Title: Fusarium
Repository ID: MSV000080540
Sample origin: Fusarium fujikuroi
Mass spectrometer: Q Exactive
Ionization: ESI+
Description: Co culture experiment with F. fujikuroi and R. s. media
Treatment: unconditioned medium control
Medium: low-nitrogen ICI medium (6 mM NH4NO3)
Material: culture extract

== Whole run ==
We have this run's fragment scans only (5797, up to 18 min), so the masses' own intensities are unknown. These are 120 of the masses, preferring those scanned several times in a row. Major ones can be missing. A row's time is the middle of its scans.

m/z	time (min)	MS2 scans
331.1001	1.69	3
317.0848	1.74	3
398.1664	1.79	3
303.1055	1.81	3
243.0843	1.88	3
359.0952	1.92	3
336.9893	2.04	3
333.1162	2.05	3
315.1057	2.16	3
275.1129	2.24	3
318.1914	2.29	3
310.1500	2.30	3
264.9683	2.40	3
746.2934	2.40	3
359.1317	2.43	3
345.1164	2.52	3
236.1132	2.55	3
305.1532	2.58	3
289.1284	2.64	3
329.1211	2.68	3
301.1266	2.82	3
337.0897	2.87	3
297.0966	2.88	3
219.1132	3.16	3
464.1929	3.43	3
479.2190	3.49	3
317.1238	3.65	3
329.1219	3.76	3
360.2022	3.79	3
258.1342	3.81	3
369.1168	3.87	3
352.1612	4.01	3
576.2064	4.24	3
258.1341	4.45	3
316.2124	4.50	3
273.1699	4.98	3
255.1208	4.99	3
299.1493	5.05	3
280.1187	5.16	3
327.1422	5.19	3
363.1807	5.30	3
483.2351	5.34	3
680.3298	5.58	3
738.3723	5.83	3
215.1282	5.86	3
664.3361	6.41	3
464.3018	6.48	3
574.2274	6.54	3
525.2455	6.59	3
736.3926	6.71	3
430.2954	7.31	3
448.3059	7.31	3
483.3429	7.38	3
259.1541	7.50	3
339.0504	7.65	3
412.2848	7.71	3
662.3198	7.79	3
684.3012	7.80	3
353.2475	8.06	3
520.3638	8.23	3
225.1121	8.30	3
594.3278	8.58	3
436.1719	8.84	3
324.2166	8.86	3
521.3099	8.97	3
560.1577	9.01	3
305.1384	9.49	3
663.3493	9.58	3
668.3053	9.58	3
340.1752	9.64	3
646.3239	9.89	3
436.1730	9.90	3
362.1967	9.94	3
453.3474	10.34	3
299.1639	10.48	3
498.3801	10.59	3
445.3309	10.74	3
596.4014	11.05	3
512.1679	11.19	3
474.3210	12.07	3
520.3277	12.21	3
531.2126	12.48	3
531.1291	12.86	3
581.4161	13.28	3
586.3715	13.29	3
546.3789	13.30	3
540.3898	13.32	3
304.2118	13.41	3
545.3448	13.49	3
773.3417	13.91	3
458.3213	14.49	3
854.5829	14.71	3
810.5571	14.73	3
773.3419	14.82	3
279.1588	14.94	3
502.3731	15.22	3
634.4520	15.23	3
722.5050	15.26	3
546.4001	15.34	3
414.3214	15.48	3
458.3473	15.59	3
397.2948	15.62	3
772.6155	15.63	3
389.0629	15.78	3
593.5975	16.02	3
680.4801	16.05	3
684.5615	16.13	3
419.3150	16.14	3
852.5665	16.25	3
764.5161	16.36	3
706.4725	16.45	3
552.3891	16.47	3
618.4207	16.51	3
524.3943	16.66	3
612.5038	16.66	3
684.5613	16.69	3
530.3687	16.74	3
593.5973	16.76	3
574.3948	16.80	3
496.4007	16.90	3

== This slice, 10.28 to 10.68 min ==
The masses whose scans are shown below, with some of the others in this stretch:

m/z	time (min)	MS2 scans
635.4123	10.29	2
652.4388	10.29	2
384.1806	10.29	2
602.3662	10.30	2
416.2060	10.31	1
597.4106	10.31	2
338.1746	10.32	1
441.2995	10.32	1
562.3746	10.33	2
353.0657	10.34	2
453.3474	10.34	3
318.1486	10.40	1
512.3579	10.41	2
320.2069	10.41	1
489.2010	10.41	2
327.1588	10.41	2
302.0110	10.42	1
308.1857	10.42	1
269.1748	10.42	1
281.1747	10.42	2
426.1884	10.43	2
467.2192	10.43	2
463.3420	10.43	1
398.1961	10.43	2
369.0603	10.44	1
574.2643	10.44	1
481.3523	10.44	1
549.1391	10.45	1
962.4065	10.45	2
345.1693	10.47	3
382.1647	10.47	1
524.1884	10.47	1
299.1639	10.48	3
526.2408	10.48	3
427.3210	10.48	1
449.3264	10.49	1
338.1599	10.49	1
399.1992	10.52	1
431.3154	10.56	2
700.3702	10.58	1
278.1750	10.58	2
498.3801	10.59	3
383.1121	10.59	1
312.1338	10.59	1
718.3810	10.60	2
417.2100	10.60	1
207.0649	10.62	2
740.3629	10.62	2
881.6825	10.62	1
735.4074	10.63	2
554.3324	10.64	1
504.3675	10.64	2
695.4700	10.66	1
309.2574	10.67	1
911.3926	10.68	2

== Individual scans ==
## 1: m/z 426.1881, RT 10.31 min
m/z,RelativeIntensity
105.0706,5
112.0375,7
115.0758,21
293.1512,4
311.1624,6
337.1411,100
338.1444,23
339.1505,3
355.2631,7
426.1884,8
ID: Ion C22H29NNaO6+, likely [M+Na]+ of C22H29NO6; structure open. Confidence 0.97.
Fragment ions:
  426.1884 precursor
  337.1411 C19H22NaO4+ (loss of C3H7NO2)
  311.1624 C18H24NaO3+ (loss of C4H5NO3)
  115.0758 C6H11O2+
  112.0375 C3H7NNaO2+
  105.0706 C8H9+

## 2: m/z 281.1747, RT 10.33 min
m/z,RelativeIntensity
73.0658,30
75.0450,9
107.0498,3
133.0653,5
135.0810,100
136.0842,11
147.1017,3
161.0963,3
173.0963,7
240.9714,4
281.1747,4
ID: The ion is C16H25O4+. Confidence 1.00.
Fragment ions:
  281.1747 precursor
  135.0810 C9H11O+ (loss of C7H14O3)
  133.0653 C9H9O+ (loss of C7H16O3)
  75.0450 C3H7O2+
  73.0658 C4H9O+

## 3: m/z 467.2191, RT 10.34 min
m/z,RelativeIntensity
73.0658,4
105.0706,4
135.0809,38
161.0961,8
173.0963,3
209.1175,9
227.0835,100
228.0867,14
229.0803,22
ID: The ion is C25H36ClO6+. Confidence 0.96. Class: Benzene and substituted derivatives.
Fragment ions:
  227.0835 C12H16ClO2+
  209.1175 C12H17O3+
  161.0961 C11H13O+
  135.0809 C9H11O+

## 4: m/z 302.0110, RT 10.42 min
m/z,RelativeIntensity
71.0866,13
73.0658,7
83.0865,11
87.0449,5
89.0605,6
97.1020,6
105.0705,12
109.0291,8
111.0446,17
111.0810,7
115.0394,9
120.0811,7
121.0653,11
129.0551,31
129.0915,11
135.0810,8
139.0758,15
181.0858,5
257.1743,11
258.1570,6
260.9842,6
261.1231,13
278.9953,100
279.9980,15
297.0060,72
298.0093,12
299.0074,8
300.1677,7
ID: Small ions: 97.1020 C7H13+, 89.0605 C4H9O2+, 87.0449 C4H7O2+, 83.0865 C6H11+, 73.0658 C4H9O+, 71.0866 C5H11+.

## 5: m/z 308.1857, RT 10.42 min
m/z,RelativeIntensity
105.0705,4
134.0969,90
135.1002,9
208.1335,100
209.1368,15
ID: Ion C17H26NO4+, likely [M+H]+ of C17H25NO4; structure open. Confidence 0.99.
Fragment ions:
  208.1335 C12H18NO2+ (loss of C5H8O2)
  134.0969 C9H12N+ (loss of C8H14O4)

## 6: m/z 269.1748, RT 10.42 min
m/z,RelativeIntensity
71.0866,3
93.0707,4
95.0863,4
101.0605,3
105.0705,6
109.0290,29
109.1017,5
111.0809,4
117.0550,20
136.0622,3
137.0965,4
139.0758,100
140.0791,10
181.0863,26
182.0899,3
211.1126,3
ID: Ion C15H25O4+, likely [M+H]+ of C15H24O4; structure open. Confidence 0.91.
Fragment ions:
  181.0863 C10H13O3+ (loss of C5H12O)
  139.0758 C8H11O2+ (loss of C7H14O2)
  137.0965 C9H13O+ (loss of C6H12O3)
  117.0550 C5H9O3+ (loss of C10H16O)
  111.0809 C7H11O+ (loss of C8H14O3)
  109.1017 C8H13+ (loss of C7H12O4)
  109.0290 C6H5O2+ (loss of C9H20O2)
  105.0705 C8H9+ (loss of C7H16O4)
  95.0863 C7H11+ (loss of C8H14O4)

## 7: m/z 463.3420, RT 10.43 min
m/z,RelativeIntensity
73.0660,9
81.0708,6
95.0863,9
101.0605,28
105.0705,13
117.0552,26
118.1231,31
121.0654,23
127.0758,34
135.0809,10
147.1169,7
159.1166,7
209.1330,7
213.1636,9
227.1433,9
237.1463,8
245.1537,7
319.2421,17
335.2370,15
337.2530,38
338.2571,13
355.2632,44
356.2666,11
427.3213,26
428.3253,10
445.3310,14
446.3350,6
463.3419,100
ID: The ion is C28H47O5+. Confidence 0.99.
Fragment ions:
  463.3419 precursor
  445.3310 C28H45O4+ (loss of H2O)
  427.3213 C28H43O3+ (loss of 2 H2O)
  245.1537 C16H21O2+
  227.1433 C16H19O+
  213.1636 C16H21+
  209.1330 C16H17+
  159.1166 C12H15+
  147.1169 C11H15+
  135.0809 C9H11O+
  127.0758 C7H11O2+
  121.0654 C8H9O+
  117.0552 C5H9O3+
  105.0705 C8H9+
  101.0605 C5H9O2+
  95.0863 C7H11+
  81.0708 C6H9+
  73.0660 C4H9O+

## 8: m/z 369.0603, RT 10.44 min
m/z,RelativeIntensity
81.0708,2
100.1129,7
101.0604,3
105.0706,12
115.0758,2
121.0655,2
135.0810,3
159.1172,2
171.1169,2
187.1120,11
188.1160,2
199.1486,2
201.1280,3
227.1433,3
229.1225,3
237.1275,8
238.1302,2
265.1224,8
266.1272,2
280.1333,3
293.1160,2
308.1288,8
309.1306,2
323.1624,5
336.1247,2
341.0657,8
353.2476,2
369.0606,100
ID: Mass differences fit CO to 341.0657. Small ions: 159.1172 C12H15+, 121.0655 C8H9O+, 105.0706 C8H9+, 101.0604 C5H9O2+, 100.1129 C6H14N+, 81.0708 C6H9+.

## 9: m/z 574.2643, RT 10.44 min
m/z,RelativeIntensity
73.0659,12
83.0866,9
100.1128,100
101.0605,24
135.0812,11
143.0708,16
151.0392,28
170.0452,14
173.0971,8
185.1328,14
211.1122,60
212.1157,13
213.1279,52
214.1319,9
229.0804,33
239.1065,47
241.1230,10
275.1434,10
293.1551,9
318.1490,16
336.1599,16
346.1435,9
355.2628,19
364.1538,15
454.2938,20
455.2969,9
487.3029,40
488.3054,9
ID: Ion C30H40NO10+, likely [M+H]+ of C30H39NO10; structure open. Confidence 0.87.
Fragment ions:
  364.1538 C22H22NO4+
  355.2628 C24H35O2+
  336.1599 C21H22NO3+
  318.1490 C21H20NO2+
  293.1551 C20H21O2+
  275.1434 C20H19O+
  241.1230 C16H17O2+
  239.1065 C16H15O2+
  213.1279 C15H17O+
  211.1122 C15H15O+
  185.1328 C14H17+
  173.0971 C12H13O+
  170.0452 C7H8NO4+
  151.0392 C8H7O3+
  143.0708 C7H11O3+
  135.0812 C9H11O+
  101.0605 C5H9O2+
  100.1128 C6H14N+
  83.0866 C6H11+
  73.0659 C4H9O+

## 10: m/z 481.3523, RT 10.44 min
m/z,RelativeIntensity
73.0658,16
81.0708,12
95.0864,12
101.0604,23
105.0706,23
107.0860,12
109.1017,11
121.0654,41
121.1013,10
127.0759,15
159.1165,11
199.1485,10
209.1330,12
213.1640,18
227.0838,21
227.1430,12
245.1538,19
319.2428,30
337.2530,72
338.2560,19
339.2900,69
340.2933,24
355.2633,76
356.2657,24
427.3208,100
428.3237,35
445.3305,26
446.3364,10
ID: Ion C28H49O6+, likely [M+H]+ of C28H48O6; structure open. Confidence 0.97.
Structure candidates for C28H48O6 [M+H]+, most likely first:
  CC(O)C(C)OC(=O)CCC(C)C1CCC2C3C(O)CC4CC(O)CCC4(C)C3CC(O)C12C 0.07
  CCC(CO)OC(=O)CCC(C)C1CCC2C3C(O)CC4CC(O)CCC4(C)C3CC(O)C12C 0.07
  CCOCCOC(=O)CCC(C)C1CCC2C3C(O)CC4CC(O)CCC4(C)C3CC(O)C12C 0.03
  other 0.83
Fragment ions:
  445.3305 C28H45O4+ (loss of 2 H2O)
  427.3208 C28H43O3+ (loss of 3 H2O)
  339.2900 C21H39O3+ (loss of C7H10O3)
  245.1538 C16H21O2+
  227.1430 C16H19O+
  213.1640 C16H21+
  209.1330 C16H17+
  199.1485 C15H19+
  159.1165 C12H15+
  127.0759 C7H11O2+
  121.1013 C9H13+
  121.0654 C8H9O+
  109.1017 C8H13+
  107.0860 C8H11+
  105.0706 C8H9+
  101.0604 C5H9O2+
  95.0864 C7H11+
  81.0708 C6H9+
  73.0658 C4H9O+

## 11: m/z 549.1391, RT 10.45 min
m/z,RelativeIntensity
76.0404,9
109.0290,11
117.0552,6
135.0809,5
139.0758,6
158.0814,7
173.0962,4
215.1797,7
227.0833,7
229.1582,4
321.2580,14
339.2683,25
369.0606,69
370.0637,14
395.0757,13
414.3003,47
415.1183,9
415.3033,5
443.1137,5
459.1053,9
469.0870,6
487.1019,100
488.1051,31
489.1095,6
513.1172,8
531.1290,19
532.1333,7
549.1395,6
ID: Ion C29H25O11+, likely [M+H]+ of C29H24O11; structure open. Confidence 0.83.
Fragment ions:
  549.1395 precursor
  531.1290 C29H23O10+ (loss of H2O)
  513.1172 C29H21O9+ (loss of 2 H2O)
  487.1019 C27H19O9+ (loss of C2H6O2)
  443.1137 C26H19O7+ (loss of C3H6O4)
  415.1183 C25H19O6+ (loss of C4H6O5)
  395.0757 C21H15O8+ (loss of C8H10O3)
  369.0606 C19H13O8+ (loss of C10H12O3)
  173.0962 C12H13O+
  139.0758 C8H11O2+
  135.0809 C9H11O+
  117.0552 C5H9O3+
  109.0290 C6H5O2+

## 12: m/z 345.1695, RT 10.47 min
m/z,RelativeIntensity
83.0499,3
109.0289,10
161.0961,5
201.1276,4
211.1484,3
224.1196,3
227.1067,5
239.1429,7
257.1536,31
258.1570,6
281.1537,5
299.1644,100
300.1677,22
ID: The ion is C20H25O5+. Confidence 1.00.
Fragment ions:
  299.1644 C19H23O3+ (loss of CH2O2)
  281.1537 C19H21O2+ (loss of CH2O2 + H2O)
  257.1536 C17H21O2+ (loss of C3H4O3)
  239.1429 C17H19O+ (loss of C3H6O4)
  227.1067 C15H15O2+ (loss of C5H10O3)
  201.1276 C14H17O+ (loss of C6H8O4)
  161.0961 C11H13O+ (loss of C9H12O4)
  109.0289 C6H5O2+

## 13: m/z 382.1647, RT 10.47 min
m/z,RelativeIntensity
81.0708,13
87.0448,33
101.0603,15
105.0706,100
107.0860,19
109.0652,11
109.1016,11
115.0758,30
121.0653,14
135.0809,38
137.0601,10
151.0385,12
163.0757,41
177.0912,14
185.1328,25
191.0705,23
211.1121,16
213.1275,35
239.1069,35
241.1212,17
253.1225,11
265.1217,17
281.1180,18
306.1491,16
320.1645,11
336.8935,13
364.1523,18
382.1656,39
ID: Ion C22H24NO5+, likely [M+H]+ of C22H23NO5; structure open. Confidence 0.81.
Fragment ions:
  382.1656 precursor
  320.1645 C21H22NO2+ (loss of CH2O3)
  306.1491 C20H20NO2+ (loss of C2H4O3)
  281.1180 C18H17O3+ (loss of C4H7NO2)
  265.1217 C18H17O2+ (loss of C4H7NO3)
  253.1225 C17H17O2+ (loss of C5H7NO3)
  239.1069 C16H15O2+ (loss of C6H9NO3)
  213.1275 C15H17O+ (loss of C7H7NO4)
  211.1121 C15H15O+ (loss of C7H9NO4)
  191.0705 C11H11O3+ (loss of C11H13NO2)
  185.1328 C14H17+ (loss of C8H7NO5)
  177.0912 C11H13O2+
  163.0757 C10H11O2+
  137.0601 C8H9O2+
  135.0809 C9H11O+
  121.0653 C8H9O+
  115.0758 C6H11O2+
  109.1016 C8H13+
  109.0652 C7H9O+
  107.0860 C8H11+
  105.0706 C8H9+
  101.0603 C5H9O2+
  87.0448 C4H7O2+
  81.0708 C6H9+

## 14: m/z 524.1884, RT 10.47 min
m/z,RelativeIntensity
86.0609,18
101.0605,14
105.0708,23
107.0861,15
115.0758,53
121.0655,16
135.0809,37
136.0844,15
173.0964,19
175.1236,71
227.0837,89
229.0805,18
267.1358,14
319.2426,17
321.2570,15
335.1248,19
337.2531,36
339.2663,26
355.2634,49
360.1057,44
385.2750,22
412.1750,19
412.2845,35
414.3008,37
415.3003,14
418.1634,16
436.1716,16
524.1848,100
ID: Small ions: 121.0655 C8H9O+, 107.0861 C8H11+, 105.0708 C8H9+, 101.0605 C5H9O2+, 86.0609 C4H8NO+.

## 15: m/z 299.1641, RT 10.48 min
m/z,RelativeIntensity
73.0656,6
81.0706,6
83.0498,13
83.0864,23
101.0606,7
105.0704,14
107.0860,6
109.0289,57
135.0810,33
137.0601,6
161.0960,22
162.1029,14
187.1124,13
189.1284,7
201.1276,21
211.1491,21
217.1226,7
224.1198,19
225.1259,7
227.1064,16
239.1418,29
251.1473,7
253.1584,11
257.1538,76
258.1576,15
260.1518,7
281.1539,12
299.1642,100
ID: The ion is C19H23O3+. Confidence 1.00.
Fragment ions:
  299.1642 precursor
  281.1539 C19H21O2+ (loss of H2O)
  257.1538 C17H21O2+ (loss of C2H2O)
  253.1584 C18H21O+ (loss of CH2O2)
  227.1064 C15H15O2+ (loss of C4H8O)
  224.1198 C16H16O+•
  217.1226 C14H17O2+ (loss of C5H6O)
  211.1491 C16H19+ (loss of C3H4O3)
  201.1276 C14H17O+ (loss of C5H6O2)
  189.1284 C13H17O+ (loss of C6H6O2)
  187.1124 C13H15O+ (loss of C6H8O2)
  161.0960 C11H13O+ (loss of C8H10O2)
  137.0601 C8H9O2+ (loss of C11H14O)
  135.0810 C9H11O+ (loss of C10H12O2)
  109.0289 C6H5O2+ (loss of C13H18O)
  107.0860 C8H11+ (loss of C11H12O3)
  105.0704 C8H9+ (loss of C11H14O3)
  101.0606 C5H9O2+ (loss of C14H14O)
  83.0864 C6H11+
  83.0498 C5H7O+
  81.0706 C6H9+
  73.0656 C4H9O+

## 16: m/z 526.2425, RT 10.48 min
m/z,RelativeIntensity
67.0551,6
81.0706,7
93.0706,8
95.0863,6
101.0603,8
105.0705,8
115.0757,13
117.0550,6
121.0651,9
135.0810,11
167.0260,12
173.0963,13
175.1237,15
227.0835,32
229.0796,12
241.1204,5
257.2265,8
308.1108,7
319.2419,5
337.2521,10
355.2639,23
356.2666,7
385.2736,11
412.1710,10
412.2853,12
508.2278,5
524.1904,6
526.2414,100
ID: Ion C27H37NNaO8+, likely [M+Na]+ of C27H37NO8; structure open. This ion alone may not settle the call. Confidence 0.79.
Fragment ions:
  526.2414 precursor
  385.2736 C25H37O3+ (loss of C2NNaO5)
  308.1108 C13H19NNaO6+
  257.2265 C19H29+
  241.1204 C14H18NaO2+
  173.0963 C12H13O+
  135.0810 C9H11O+
  121.0651 C8H9O+
  117.0550 C5H9O3+
  115.0757 C6H11O2+
  105.0705 C8H9+
  101.0603 C5H9O2+
  95.0863 C7H11+
  93.0706 C7H9+
  81.0706 C6H9+
  67.0551 C5H7+

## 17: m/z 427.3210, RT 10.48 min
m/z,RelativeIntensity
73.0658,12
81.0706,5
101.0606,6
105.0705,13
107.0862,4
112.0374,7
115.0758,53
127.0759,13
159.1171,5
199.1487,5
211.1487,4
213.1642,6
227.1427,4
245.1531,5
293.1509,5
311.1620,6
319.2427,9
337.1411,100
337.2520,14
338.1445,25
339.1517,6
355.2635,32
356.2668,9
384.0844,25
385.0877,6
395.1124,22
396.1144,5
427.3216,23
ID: The ion is C28H43O3+. A better scan would help confirm this. Much of the strong signal is not assigned to this ion.

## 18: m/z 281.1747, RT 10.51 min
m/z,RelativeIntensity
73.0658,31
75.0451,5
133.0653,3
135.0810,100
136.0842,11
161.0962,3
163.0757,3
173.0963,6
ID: The ion is C16H25O4+. Confidence 1.00.
Fragment ions:
  135.0810 C9H11O+ (loss of C7H14O3)
  75.0451 C3H7O2+
  73.0658 C4H9O+

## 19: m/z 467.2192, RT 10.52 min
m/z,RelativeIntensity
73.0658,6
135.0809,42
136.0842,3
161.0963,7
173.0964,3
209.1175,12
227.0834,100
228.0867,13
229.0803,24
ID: The ion is C25H36ClO6+. Confidence 0.96. Class: Benzene and substituted derivatives.
Fragment ions:
  227.0834 C12H16ClO2+
  209.1175 C12H17O3+
  161.0963 C11H13O+
  135.0809 C9H11O+
  73.0658 C4H9O+

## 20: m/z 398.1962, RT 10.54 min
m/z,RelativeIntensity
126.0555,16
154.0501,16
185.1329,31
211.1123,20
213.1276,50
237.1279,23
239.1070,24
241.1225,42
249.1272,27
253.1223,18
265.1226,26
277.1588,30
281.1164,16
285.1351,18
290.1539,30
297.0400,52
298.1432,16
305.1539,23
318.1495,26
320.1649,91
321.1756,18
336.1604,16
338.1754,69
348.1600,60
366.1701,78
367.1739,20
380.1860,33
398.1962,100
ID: Ion C23H28NO5+, likely [M+H]+ of C23H27NO5; structure open. Confidence 0.80.
Fragment ions:
  398.1962 precursor
  380.1860 C23H26NO4+ (loss of H2O)
  366.1701 C22H24NO4+ (loss of CH4O)
  348.1600 C22H22NO3+
  338.1754 C21H24NO3+ (loss of C2H4O2)
  336.1604 C21H22NO3+ (loss of C2H6O2)
  320.1649 C21H22NO2+ (loss of C2H6O3)
  318.1495 C21H20NO2+
  305.1539 C21H21O2+ (loss of C2H7NO3)
  298.1432 C18H20NO3+ (loss of C5H8O2)
  290.1539 C20H20NO+ (loss of C3H8O4)
  285.1351 C17H19NO3+•
  277.1588 C20H21O+ (loss of C3H7NO4)
  265.1226 C18H17O2+ (loss of C5H11NO3)
  253.1223 C17H17O2+ (loss of C6H11NO3)
  249.1272 C18H17O+ (loss of C5H11NO4)
  241.1225 C16H17O2+ (loss of C7H11NO3)
  239.1070 C16H15O2+ (loss of C7H13NO3)
  237.1279 C17H17O+ (loss of C6H11NO4)
  213.1276 C15H17O+ (loss of C8H11NO4)
  211.1123 C15H15O+ (loss of C8H13NO4)
  185.1329 C14H17+
  154.0501 C7H8NO3+
  126.0555 C6H8NO2+

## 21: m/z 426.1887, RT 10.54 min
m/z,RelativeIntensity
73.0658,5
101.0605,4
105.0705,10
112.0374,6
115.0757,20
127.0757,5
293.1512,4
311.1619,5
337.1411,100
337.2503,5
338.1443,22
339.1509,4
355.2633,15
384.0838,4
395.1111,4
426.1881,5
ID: Ion C22H29NNaO6+, likely [M+Na]+ of C22H29NO6; structure open. Confidence 0.95.
Fragment ions:
  426.1881 precursor
  337.1411 C19H22NaO4+ (loss of C3H7NO2)
  311.1619 C18H24NaO3+ (loss of C4H5NO3)
  127.0757 C7H11O2+
  115.0757 C6H11O2+
  112.0374 C3H7NNaO2+
  105.0705 C8H9+
  73.0658 C4H9O+

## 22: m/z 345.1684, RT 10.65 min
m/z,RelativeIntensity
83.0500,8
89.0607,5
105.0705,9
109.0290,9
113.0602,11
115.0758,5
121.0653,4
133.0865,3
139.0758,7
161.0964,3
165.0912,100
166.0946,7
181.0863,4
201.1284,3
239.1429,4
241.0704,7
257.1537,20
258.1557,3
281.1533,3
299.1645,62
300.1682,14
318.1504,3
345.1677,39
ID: Ion C20H25O5+, likely [M+H]+ of C20H24O5; structure open. Confidence 0.94.
Fragment ions:
  345.1677 precursor
  299.1645 C19H23O3+ (loss of CH2O2)
  257.1537 C17H21O2+ (loss of C3H4O3)
  165.0912 C10H13O2+ (loss of C10H12O3)
  139.0758 C8H11O2+
  121.0653 C8H9O+
  115.0758 C6H11O2+
  113.0602 C6H9O2+
  109.0290 C6H5O2+
  105.0705 C8H9+
  83.0500 C5H7O+

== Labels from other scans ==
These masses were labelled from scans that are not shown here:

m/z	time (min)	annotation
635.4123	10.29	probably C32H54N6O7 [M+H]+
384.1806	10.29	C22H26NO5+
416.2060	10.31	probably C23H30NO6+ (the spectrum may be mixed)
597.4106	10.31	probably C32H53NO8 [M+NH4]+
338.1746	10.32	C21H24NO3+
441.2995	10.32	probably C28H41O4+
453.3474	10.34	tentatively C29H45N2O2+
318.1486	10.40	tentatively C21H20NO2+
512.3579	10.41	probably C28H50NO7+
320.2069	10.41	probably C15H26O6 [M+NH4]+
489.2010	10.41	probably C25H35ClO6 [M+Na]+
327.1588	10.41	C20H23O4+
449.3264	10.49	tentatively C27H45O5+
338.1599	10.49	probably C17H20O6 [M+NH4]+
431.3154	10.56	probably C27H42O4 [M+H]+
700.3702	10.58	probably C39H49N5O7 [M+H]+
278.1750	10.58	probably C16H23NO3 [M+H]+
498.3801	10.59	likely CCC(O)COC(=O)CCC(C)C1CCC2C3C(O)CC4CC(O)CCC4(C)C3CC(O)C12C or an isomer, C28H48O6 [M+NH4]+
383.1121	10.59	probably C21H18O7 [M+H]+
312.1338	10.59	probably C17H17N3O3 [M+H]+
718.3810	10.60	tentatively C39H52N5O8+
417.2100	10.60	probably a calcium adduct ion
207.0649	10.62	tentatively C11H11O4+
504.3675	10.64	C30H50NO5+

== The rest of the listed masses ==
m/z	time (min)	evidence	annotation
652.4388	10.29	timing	probably [M+NH4]+ of the molecule that gives 635.4123 (C32H54N6O7)
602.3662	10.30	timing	probably [M+Na]+ of the molecule that gives 597.4106 (C32H53NO8)
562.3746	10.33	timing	probably [M+H-H2O]+ of the molecule that gives 597.4106 (C32H53NO8)
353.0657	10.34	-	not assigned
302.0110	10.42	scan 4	not assigned
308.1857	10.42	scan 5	probably C17H25NO4 [M+H]+
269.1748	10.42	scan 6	probably C15H24O4 [M+H]+
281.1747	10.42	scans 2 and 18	C16H25O4+
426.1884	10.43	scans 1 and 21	probably C22H29NO6 [M+Na]+
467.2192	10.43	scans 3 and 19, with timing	probably [M+H]+ of the molecule that gives 489.2010 (C25H35ClO6)
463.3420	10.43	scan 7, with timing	probably [M+H-H2O]+ of the molecule that gives 481.3523 (C28H48O6)
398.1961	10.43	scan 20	probably C23H27NO5 [M+H]+
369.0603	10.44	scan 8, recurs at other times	not assigned (perhaps background, or a peak's tail)
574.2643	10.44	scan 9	probably C30H39NO10 [M+H]+
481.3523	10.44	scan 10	probably C28H48O6 [M+H]+
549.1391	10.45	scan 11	probably C29H24O11 [M+H]+
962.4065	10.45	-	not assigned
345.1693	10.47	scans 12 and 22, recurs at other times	probably C20H24O5 [M+H]+ (perhaps background, or a peak's tail)
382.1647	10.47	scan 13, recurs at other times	probably C22H23NO5 [M+H]+ (perhaps background, or a peak's tail)
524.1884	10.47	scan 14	not assigned
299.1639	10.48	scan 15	C19H23O3+
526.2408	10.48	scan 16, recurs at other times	probably C27H37NO8 [M+Na]+ (perhaps background, or a peak's tail)
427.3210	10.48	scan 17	probably C28H43O3+ (the spectrum may be mixed)
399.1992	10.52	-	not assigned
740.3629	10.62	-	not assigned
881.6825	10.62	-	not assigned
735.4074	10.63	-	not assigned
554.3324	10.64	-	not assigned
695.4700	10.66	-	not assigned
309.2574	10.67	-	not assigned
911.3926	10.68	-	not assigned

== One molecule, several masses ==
- At 10.29 min, 2 masses probably come from one molecule, C32H54N6O7: 635.4123 [M+H]+ and 652.4388 [M+NH4]+.
- At 10.31 min, 3 masses probably come from one molecule, C32H53NO8: 597.4106 [M+NH4]+, 602.3662 [M+Na]+ and 562.3746 [M+H-H2O]+.
- At 10.41 min, 2 masses probably come from one molecule, C25H35ClO6: 489.2010 [M+Na]+ and 467.2192 [M+H]+.
- At 10.44 min, 2 masses probably come from one molecule, C28H48O6: 481.3523 [M+H]+ and 463.3420 [M+H-H2O]+.